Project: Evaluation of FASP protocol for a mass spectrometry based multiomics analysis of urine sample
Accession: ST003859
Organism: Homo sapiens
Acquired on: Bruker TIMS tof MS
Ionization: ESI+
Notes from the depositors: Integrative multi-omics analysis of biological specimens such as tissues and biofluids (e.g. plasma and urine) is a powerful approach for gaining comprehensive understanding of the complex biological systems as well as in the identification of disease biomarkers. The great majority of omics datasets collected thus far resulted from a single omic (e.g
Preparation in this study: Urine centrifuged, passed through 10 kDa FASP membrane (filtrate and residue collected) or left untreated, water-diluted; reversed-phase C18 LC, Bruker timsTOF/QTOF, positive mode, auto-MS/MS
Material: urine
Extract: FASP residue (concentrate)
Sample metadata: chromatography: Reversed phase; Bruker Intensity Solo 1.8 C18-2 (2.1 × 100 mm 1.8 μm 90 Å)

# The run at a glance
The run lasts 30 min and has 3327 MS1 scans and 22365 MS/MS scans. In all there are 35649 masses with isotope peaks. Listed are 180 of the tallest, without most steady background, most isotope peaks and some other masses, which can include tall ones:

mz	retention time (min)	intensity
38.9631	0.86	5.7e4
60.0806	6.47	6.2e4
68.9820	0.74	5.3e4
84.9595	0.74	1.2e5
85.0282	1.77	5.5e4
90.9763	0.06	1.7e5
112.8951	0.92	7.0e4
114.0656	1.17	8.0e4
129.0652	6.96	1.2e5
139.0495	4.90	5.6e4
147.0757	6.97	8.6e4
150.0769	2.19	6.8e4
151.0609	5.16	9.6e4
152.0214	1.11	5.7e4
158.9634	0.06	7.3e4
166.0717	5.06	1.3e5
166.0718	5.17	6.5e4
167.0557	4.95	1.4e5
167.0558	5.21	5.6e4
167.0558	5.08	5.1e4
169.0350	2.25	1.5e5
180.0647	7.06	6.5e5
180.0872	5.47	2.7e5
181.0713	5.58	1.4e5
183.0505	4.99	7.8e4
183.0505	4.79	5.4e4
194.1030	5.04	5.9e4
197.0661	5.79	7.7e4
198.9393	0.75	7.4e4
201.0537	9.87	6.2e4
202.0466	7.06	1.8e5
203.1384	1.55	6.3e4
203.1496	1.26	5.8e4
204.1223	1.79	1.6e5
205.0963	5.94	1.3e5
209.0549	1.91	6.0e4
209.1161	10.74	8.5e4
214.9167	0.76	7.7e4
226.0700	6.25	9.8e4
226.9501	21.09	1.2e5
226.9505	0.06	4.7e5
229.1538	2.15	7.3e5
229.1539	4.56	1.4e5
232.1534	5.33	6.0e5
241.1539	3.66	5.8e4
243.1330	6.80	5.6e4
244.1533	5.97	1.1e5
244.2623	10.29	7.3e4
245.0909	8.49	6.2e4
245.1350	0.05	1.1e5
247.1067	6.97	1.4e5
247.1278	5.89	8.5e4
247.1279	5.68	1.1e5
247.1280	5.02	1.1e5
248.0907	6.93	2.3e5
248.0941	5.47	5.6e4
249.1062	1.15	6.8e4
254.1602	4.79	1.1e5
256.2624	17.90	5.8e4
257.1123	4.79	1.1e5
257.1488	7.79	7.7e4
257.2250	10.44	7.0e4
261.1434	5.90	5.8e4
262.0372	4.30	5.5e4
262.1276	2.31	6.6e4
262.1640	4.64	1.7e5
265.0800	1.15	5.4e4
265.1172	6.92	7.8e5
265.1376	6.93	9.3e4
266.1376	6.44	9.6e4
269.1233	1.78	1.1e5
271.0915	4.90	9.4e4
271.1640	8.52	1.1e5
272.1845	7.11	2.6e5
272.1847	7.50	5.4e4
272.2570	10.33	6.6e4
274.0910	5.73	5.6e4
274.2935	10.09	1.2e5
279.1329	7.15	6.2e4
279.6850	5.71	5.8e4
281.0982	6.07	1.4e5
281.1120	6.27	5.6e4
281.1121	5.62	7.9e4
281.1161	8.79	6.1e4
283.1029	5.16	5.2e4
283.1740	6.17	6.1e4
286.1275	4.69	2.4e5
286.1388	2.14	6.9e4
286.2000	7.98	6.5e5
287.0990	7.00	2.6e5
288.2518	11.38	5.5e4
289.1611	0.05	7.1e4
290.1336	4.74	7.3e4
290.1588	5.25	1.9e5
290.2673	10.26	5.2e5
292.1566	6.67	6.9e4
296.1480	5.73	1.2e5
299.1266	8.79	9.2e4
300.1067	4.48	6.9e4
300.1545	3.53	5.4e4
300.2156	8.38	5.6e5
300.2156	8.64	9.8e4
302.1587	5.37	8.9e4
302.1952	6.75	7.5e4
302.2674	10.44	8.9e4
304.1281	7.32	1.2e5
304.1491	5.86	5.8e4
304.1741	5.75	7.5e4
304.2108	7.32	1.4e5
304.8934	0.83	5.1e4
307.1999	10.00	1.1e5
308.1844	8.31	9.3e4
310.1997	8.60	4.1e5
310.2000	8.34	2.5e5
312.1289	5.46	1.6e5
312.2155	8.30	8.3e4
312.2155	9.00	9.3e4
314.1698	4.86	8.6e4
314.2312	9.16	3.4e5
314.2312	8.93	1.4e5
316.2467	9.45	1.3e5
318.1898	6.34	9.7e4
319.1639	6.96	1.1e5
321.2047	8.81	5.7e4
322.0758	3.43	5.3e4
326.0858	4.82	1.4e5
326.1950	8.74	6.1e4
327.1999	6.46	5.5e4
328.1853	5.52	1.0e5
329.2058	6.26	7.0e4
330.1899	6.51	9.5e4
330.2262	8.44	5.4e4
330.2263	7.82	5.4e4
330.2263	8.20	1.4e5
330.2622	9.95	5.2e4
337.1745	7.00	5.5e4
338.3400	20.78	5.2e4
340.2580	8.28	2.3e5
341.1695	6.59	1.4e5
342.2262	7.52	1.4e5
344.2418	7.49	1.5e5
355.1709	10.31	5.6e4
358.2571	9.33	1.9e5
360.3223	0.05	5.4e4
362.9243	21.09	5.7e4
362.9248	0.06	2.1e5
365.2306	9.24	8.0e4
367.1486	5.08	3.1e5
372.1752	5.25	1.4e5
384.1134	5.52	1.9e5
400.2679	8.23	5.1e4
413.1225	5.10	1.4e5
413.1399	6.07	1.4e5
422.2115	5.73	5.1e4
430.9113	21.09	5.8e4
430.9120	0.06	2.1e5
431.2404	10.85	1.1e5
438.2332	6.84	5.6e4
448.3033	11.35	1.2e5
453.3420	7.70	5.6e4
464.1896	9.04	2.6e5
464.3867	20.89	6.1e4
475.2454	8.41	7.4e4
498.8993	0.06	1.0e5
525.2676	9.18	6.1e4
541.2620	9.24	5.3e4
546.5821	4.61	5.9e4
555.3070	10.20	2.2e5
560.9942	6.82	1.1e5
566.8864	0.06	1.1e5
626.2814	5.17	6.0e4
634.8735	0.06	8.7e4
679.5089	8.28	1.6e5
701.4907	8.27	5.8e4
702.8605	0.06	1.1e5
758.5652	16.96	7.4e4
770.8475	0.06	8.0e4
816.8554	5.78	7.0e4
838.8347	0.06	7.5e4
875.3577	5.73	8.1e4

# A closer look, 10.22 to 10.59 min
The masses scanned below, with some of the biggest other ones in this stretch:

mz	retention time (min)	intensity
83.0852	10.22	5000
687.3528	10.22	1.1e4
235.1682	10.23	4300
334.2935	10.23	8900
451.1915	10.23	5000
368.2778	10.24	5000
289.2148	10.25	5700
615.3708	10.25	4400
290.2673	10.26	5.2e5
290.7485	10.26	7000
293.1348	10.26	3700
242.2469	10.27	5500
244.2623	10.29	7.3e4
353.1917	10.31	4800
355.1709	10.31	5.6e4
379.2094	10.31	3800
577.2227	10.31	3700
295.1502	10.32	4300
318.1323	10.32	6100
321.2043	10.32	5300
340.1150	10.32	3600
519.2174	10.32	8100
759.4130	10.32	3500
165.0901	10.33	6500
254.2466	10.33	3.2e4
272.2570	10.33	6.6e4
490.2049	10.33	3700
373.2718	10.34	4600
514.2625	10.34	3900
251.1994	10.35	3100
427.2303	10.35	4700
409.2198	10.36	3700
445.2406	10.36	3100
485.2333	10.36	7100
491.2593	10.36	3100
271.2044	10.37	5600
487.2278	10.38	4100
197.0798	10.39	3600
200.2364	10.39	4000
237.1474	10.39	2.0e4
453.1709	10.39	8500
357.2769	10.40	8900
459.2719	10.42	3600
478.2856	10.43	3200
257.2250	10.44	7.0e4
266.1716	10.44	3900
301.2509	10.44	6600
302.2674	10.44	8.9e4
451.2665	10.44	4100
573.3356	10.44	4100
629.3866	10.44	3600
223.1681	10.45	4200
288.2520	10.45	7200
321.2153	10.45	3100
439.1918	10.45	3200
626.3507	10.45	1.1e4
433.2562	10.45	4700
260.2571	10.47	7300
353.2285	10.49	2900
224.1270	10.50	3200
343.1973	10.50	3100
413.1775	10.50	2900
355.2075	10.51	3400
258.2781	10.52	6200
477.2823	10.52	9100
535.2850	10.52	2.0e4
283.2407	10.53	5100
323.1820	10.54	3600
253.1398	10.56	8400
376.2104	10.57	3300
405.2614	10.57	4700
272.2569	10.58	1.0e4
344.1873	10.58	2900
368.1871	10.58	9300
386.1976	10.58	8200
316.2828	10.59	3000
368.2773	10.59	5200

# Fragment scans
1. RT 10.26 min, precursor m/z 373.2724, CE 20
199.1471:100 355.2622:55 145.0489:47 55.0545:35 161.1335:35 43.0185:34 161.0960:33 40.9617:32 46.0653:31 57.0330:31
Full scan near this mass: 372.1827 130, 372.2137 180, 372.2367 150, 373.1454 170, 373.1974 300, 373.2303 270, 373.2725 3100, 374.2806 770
Neutral losses: H2O to 355.2622. Low-mass fragments fit 145.0489 C6H9O4+, 57.0330 C3H5O+, 55.0545 C4H7+, 46.0653 C2H8N+.

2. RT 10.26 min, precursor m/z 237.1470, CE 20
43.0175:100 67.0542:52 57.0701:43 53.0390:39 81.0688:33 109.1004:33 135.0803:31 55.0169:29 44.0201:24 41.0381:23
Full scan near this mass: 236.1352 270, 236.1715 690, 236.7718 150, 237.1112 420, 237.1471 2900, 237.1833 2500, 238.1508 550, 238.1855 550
Composition C14H21O3+; not identified further.
Annotated peaks:
- 135.0803 C9H11O+
- 109.1004 C8H13+
- 81.0688 C6H9+
- 67.0542 C5H7+
- 57.0701 C4H9+
- 55.0169 C3H3O+
- 53.0390 C4H5+
- 43.0175 C2H3O+
- 41.0381 C3H5+

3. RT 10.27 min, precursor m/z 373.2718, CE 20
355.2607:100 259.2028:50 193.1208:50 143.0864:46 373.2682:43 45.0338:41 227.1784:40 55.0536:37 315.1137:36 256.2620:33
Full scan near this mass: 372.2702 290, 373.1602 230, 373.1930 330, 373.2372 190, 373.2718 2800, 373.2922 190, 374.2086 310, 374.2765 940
Composition C24H37O3+; not identified further. Much of the strong signal is not assigned to this ion.

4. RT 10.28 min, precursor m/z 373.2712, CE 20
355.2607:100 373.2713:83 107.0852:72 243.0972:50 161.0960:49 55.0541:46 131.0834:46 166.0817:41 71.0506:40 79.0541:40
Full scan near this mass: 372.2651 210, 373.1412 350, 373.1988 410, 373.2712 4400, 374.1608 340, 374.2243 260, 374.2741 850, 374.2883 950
Composition C24H37O3+; not identified further. This scan alone may not settle the call.

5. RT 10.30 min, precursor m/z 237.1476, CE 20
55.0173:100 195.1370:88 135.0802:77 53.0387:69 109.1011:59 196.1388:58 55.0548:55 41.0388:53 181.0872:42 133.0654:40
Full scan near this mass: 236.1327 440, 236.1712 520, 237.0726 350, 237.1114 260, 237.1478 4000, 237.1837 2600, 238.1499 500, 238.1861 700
Composition C14H21O3+; not identified further.
Annotated peaks:
- 195.1370 C12H19O2+ (C2H2O lost)
- 135.0802 C9H11O+
- 109.1011 C8H13+
- 55.0548 C4H7+
- 55.0173 C3H3O+
- 53.0387 C4H5+
- 41.0388 C3H5+

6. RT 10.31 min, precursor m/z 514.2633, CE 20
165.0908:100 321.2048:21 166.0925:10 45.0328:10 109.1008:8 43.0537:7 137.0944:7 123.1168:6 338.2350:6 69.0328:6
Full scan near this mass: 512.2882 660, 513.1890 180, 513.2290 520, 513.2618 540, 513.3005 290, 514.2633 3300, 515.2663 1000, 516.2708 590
C25H40NO10+; most likely C25H36O10 as [M+NH4]+. No structure assigned. This scan alone may not settle the call.
Candidates for C25H36O10 [M+NH4]+, with the chance of each:
- alpha-CMBHC glucuronide, Cc1c(C)c2c(c(C)c1OC1OC(C(=O)O)C(O)C(O)C1O)CCC(C)(CCCC(C)C(=O)O)O2, p=11%
- none of these, p=89%
Annotated peaks:
- 321.2048 C19H29O4+
- 165.0908 C10H13O2+
- 123.1168 C9H15+
- 109.1008 C8H13+
- 69.0328 C4H5O+
- 45.0328 C2H5O+
- 43.0537 C3H7+

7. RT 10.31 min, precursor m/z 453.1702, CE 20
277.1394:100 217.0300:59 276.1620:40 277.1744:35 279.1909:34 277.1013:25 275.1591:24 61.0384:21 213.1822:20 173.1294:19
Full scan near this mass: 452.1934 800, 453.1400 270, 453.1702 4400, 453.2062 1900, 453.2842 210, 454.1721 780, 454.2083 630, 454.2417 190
Tentative composition C20H30NaO10+. This scan alone may not settle the call.

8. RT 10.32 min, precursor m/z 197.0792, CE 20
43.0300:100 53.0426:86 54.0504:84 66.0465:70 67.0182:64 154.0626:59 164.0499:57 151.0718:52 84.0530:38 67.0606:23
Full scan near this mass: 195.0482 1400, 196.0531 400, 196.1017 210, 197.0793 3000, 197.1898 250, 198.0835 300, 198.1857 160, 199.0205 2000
Composition C10H13O4+; not identified further. This scan alone may not settle the call. Much of the strong signal is not assigned to this ion.

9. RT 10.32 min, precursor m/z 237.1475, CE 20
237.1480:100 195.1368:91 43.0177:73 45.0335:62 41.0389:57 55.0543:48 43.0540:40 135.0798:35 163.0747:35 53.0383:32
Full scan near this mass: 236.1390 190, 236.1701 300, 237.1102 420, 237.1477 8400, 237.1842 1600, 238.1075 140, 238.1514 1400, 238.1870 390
C14H21O3+; most likely C14H20O3 as [M+H]+. No structure assigned.
Annotated peaks:
- 237.1480 C14H21O3+ (precursor)
- 195.1368 C12H19O2+ (C2H2O lost)
- 163.0747 C10H11O2+ (C4H10O lost)
- 135.0798 C9H11O+
- 55.0543 C4H7+
- 53.0383 C4H5+
- 45.0335 C2H5O+
- 43.0540 C3H7+
- 43.0177 C2H3O+
- 41.0389 C3H5+

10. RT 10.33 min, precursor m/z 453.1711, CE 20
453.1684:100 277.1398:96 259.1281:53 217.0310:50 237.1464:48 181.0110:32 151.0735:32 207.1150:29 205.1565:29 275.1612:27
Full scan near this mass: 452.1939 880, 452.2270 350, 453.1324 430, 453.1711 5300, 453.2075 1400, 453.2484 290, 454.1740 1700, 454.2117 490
Neutral losses: C6H8O6 to 277.1398.

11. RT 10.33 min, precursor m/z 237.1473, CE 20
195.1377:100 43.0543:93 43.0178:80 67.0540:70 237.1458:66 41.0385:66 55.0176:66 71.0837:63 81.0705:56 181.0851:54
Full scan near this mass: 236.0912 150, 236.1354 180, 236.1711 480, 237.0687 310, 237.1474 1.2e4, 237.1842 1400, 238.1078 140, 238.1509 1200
Formula candidates: C14H21O3+, score 0.75. Assuming C14H21O3+: fragment formulas: 195.1377 C12H19O2+, 181.0851 C10H13O3+, 81.0705 C6H9+, 67.0540 C5H7+, 55.0176 C3H3O+, 43.0543 C3H7+, 43.0178 C2H3O+, 41.0385 C3H5+. Neutral losses: C2H2O to 195.1377, C4H8 to 181.0851.

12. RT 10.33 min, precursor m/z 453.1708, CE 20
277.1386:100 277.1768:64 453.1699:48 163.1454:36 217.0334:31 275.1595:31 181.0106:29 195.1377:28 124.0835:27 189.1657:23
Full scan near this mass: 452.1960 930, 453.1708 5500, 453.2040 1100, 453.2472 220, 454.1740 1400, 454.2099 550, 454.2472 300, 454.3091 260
Tentative composition C20H30NaO10+.
Annotated peaks:
- 453.1699 C20H30NaO10+ (precursor)
- 277.1768 C15H26NaO3+
- 217.0334 C8H9O7+
- 195.1377 C12H19O2+
- 181.0106 C6H6NaO5+

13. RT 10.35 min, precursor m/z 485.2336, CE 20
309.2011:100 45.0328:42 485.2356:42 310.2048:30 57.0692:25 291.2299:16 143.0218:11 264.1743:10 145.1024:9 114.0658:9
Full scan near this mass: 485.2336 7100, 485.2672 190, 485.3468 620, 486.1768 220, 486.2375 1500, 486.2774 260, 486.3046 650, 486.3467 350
Tentative composition C22H38NaO10+.

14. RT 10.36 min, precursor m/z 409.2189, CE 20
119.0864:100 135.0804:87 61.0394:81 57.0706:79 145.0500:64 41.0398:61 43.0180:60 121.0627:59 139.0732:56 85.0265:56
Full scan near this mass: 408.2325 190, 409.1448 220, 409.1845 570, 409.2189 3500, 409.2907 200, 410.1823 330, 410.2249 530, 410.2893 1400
Tentative composition C22H33O7+. Another ion of the same compound would help confirm this.

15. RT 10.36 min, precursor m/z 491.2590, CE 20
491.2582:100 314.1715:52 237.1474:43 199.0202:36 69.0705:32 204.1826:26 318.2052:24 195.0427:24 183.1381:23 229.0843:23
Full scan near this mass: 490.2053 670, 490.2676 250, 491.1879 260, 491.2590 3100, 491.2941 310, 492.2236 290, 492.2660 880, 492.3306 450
No annotation.

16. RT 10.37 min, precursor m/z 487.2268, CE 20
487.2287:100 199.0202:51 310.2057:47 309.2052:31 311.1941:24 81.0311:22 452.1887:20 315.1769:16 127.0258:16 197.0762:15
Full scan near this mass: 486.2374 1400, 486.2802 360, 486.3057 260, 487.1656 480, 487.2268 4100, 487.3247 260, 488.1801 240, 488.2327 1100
Tentative composition C25H36NaO8+. This scan alone may not settle the call.

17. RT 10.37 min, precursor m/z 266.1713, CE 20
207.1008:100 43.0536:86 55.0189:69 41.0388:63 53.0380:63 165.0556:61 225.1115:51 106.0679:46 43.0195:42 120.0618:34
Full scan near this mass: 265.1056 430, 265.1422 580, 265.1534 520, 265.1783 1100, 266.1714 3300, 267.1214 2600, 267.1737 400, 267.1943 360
Low-mass fragments fit 53.0380 C4H5+, 43.0536 C3H7+, 41.0388 C3H5+.

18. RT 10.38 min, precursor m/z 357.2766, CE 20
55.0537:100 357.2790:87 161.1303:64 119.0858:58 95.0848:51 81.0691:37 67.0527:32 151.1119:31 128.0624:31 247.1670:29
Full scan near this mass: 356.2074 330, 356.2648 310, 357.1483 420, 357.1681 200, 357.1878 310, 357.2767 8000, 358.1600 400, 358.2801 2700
Tentative composition C24H37O2+.

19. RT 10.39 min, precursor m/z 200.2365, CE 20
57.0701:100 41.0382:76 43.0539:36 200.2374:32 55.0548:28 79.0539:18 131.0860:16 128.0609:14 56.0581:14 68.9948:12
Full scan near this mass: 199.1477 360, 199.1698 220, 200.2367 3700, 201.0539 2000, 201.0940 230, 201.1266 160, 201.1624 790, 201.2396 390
Composition C13H30N+; not identified further.
Annotated peaks:
- 200.2374 C13H30N+ (precursor)
- 57.0701 C4H9+
- 55.0548 C4H7+
- 43.0539 C3H7+
- 41.0382 C3H5+

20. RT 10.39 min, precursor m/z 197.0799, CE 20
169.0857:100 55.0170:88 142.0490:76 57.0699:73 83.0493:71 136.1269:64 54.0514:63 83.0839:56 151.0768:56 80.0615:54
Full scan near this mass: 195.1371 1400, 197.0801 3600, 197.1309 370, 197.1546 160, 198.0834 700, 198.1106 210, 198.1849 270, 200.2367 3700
Composition C10H13O4+; not identified further.
Candidates for C10H12O4 [M+H]+, with the chance of each:
- Cantharidin, CC12C(=O)OC(=O)C1(C)C1CCC2O1, p=30%
- 4-oxo-1,5-dioxaspiro[5.5]undec-2-ene-3-carbaldehyde, O=CC1=COC2(CCCCC2)OC1=O, p=4%
- none of these, p=66%
Annotated peaks:
- 169.0857 C9H13O3+ (CO lost)
- 83.0493 C5H7O+
- 57.0699 C4H9+
- 55.0170 C3H3O+

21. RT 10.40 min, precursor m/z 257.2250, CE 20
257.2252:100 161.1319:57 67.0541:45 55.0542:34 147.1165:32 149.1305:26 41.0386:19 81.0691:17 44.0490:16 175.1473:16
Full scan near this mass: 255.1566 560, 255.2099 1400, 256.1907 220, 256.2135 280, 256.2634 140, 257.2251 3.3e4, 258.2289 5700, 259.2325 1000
Composition C19H29+; not identified further.
Annotated peaks:
- 257.2252 C19H29+ (precursor)
- 175.1473 C13H19+ (C6H10 lost)
- 161.1319 C12H17+ (C7H12 lost)
- 147.1165 C11H15+
- 81.0691 C6H9+
- 67.0541 C5H7+
- 55.0542 C4H7+
- 41.0386 C3H5+

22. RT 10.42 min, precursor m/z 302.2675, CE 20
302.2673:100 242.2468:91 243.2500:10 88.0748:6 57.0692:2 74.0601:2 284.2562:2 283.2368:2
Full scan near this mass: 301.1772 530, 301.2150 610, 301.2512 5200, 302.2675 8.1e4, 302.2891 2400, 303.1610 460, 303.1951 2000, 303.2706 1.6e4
[M+H]+ of C17H35NO3; a weak lead is 3-[dodecyl(2-hydroxyethyl)amino]propanoic acid, CCCCCCCCCCCCN(CCO)CCC(=O)O or something close to it.
Annotated peaks:
- 302.2673 C17H36NO3+ (precursor)
- 242.2468 C15H32NO+ (C2H4O2 lost)
- 88.0748 C4H10NO+

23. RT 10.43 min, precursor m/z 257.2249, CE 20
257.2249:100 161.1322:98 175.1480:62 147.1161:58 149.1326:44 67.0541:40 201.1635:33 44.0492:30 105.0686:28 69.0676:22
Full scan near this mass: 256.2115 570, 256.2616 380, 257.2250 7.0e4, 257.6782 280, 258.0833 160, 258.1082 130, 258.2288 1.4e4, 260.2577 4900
Composition C19H29+; not identified further.
Annotated peaks:
- 257.2249 C19H29+ (precursor)
- 201.1635 C15H21+ (C4H8 lost)
- 175.1480 C13H19+ (C6H10 lost)
- 161.1322 C12H17+ (C7H12 lost)
- 149.1326 C11H17+
- 147.1161 C11H15+
- 105.0686 C8H9+
- 67.0541 C5H7+

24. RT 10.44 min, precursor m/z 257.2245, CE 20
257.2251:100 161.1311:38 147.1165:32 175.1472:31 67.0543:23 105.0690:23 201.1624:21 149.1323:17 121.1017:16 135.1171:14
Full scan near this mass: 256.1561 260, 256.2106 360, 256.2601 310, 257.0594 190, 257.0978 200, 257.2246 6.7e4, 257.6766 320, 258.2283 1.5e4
Composition C19H29+; not identified further.
Annotated peaks:
- 257.2251 C19H29+ (precursor)
- 201.1624 C15H21+ (C4H8 lost)
- 175.1472 C13H19+ (C6H10 lost)
- 161.1311 C12H17+ (C7H12 lost)
- 149.1323 C11H17+
- 147.1165 C11H15+
- 135.1171 C10H15+
- 105.0690 C8H9+
- 67.0543 C5H7+

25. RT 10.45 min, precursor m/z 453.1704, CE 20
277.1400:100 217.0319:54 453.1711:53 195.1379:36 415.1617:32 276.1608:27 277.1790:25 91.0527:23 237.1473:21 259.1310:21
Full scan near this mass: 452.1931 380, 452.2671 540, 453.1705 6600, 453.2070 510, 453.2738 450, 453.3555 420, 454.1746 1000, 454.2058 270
Tentative composition C20H30NaO10+. This scan alone may not settle the call.
Annotated peaks:
- 453.1711 C20H30NaO10+ (precursor)
- 277.1790 C17H25O3+
- 277.1400 C14H22NaO4+
- 259.1310 C16H19O3+
- 237.1473 C14H21O3+
- 217.0319 C6H10NaO7+
- 195.1379 C12H19O2+

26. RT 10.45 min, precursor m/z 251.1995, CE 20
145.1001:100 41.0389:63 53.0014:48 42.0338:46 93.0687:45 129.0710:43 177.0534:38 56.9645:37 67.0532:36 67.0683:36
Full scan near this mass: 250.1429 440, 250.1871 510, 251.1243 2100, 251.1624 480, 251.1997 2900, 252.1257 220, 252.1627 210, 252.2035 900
Tentative composition C16H27O2+. The spectrum may be mixed.

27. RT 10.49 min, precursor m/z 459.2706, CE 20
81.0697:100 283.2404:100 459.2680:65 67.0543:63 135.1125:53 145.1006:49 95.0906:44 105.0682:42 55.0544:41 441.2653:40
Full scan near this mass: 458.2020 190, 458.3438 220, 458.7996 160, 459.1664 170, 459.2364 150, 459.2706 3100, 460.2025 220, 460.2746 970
Neutral losses: C6H8O6 to 283.2404. Low-mass fragments fit 145.1006 C11H13+, 135.1125 C5H15N2O2+, 81.0697 C6H9+, 67.0543 C5H7+, 55.0544 C4H7+.

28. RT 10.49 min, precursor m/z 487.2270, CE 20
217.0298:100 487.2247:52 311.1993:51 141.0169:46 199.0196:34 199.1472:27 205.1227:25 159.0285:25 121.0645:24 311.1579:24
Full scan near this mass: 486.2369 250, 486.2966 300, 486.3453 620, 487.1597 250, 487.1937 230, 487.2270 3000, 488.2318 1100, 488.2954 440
Low-mass fragments fit 159.0285 C6H7O5+, 121.0645 C8H9O+.

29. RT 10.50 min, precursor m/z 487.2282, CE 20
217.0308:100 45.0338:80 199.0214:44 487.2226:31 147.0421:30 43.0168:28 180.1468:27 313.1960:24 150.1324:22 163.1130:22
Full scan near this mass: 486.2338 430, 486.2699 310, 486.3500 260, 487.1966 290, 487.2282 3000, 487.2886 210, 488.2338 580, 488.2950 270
Tentative composition C25H36NaO8+.
Annotated peaks:
- 487.2226 C25H36NaO8+ (precursor)
- 217.0308 C6H10NaO7+
- 199.0214 C6H8NaO6+
- 45.0338 C2H5O+
- 43.0168 C2H3O+

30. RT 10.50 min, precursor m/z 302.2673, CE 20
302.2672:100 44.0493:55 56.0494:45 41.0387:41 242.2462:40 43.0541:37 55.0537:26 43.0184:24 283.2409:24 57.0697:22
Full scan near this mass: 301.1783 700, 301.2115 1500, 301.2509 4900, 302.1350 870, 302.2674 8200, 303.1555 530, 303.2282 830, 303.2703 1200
Tentative composition C17H36NO3+.
Annotated peaks:
- 302.2672 C17H36NO3+ (precursor)
- 242.2462 C15H32NO+ (C2H4O2 lost)
- 57.0697 C4H9+
- 56.0494 C3H6N+
- 55.0537 C4H7+
- 44.0493 C2H6N+
- 43.0541 C3H7+
- 43.0184 C2H3O+
- 41.0387 C3H5+

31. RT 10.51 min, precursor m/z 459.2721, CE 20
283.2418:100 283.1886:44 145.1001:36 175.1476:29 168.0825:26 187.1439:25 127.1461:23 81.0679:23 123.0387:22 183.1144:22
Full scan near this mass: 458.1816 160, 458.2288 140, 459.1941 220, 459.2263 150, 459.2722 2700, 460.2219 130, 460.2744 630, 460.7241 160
Tentative composition C27H39O6+.

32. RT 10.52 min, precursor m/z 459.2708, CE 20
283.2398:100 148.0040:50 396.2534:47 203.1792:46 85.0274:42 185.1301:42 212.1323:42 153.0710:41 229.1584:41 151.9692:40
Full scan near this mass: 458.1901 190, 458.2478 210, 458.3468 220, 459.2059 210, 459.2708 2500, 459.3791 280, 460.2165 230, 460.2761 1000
Tentative composition C27H39O6+. This scan alone may not settle the call. Much of the strong signal is not assigned to this ion.

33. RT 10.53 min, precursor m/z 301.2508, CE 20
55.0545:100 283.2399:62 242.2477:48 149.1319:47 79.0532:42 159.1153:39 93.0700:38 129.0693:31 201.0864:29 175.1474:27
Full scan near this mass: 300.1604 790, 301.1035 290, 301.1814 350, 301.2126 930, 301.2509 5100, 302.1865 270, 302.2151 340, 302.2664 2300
Tentative composition C21H33O+.
Candidates for C21H32O [M+H]+, with the chance of each:
- 5alpha-Pregn-2-en-20-one, CC(=O)C1CCC2C3CCC4CC=CCC4(C)C3CCC12C, p=19%
- C=CC1CCC2C3CC=C4CC(O)CCC4(C)C3CCC12C, p=9%
- CCC1CC=C2C3CCC4CC(=O)CCC4(C)C3CCC21C, p=4%
- none of these, p=68%
Annotated peaks:
- 283.2399 C21H31+ (H2O lost)
- 175.1474 C13H19+
- 159.1153 C12H15+
- 149.1319 C11H17+
- 129.0693 C10H9+
- 93.0700 C7H9+
- 79.0532 C6H7+
- 55.0545 C4H7+

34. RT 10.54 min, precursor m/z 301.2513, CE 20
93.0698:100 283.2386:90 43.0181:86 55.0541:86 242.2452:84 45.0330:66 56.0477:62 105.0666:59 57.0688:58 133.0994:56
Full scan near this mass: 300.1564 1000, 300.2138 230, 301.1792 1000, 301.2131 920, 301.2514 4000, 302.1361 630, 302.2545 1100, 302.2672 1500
Tentative composition C21H33O+.

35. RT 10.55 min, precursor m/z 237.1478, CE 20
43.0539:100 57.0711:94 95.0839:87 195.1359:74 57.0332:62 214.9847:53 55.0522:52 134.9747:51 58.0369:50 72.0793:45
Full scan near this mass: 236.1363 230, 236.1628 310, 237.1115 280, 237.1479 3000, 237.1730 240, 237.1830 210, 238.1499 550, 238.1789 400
Tentative composition C14H21O3+. Much of the strong signal is not assigned to this ion.

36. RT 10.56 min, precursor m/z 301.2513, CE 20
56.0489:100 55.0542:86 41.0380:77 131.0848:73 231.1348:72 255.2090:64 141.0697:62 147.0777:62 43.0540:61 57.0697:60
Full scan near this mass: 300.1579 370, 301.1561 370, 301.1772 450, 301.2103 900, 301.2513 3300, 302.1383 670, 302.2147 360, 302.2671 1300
Tentative composition C21H33O+. Much of the strong signal is not assigned to this ion.

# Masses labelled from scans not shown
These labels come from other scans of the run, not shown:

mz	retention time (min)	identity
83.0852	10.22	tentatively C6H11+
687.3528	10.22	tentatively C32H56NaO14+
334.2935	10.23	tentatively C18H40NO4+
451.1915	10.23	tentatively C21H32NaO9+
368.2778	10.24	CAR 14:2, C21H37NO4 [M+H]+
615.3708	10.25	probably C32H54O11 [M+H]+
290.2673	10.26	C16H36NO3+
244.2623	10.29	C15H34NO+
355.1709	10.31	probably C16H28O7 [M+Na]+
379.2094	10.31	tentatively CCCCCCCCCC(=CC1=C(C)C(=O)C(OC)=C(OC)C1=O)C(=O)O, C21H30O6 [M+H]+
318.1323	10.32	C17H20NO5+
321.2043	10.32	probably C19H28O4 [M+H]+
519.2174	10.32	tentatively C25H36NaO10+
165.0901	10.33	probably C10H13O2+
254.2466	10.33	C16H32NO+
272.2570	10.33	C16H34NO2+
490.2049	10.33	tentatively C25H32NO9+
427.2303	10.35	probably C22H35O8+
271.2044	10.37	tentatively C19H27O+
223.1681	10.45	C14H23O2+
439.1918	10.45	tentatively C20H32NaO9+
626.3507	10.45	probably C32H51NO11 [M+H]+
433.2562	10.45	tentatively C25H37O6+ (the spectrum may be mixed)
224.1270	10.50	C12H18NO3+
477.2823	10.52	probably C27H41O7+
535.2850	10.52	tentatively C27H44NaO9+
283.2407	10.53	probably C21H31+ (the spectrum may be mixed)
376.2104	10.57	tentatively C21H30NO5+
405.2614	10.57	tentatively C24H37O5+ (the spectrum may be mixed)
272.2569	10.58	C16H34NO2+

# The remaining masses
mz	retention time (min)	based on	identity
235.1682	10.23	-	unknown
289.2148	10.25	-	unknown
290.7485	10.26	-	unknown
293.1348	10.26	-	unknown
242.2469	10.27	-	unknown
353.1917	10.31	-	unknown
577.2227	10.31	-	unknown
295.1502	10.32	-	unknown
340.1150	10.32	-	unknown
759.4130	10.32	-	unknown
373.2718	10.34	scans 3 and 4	probably C24H37O3+ (the spectrum may be mixed)
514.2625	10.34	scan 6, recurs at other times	probably C25H36O10 [M+NH4]+ (perhaps background, or a peak's tail)
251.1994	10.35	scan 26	tentatively C16H27O2+ (the spectrum may be mixed)
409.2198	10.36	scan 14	tentatively C22H33O7+
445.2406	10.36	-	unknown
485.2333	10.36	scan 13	tentatively C22H38NaO10+
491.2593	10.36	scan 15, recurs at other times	unknown (perhaps background, or a peak's tail)
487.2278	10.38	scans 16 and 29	tentatively C25H36NaO8+
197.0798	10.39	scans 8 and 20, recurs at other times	probably C10H13O4+ (the spectrum may be mixed) (perhaps background, or a peak's tail)
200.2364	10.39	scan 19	C13H30N+
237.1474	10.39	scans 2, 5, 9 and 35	probably C14H20O3 [M+H]+
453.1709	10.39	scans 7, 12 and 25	tentatively C20H30NaO10+
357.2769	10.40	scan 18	tentatively C24H37O2+
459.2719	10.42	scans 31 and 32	tentatively C27H39O6+
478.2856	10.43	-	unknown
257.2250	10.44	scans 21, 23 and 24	C19H29+
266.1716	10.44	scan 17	unknown
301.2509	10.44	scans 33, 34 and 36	tentatively C21H33O+
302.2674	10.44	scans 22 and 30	tentatively 3-[dodecyl(2-hydroxyethyl)amino]propanoic acid or an isomer, C17H35NO3 [M+H]+, usually a lab contaminant
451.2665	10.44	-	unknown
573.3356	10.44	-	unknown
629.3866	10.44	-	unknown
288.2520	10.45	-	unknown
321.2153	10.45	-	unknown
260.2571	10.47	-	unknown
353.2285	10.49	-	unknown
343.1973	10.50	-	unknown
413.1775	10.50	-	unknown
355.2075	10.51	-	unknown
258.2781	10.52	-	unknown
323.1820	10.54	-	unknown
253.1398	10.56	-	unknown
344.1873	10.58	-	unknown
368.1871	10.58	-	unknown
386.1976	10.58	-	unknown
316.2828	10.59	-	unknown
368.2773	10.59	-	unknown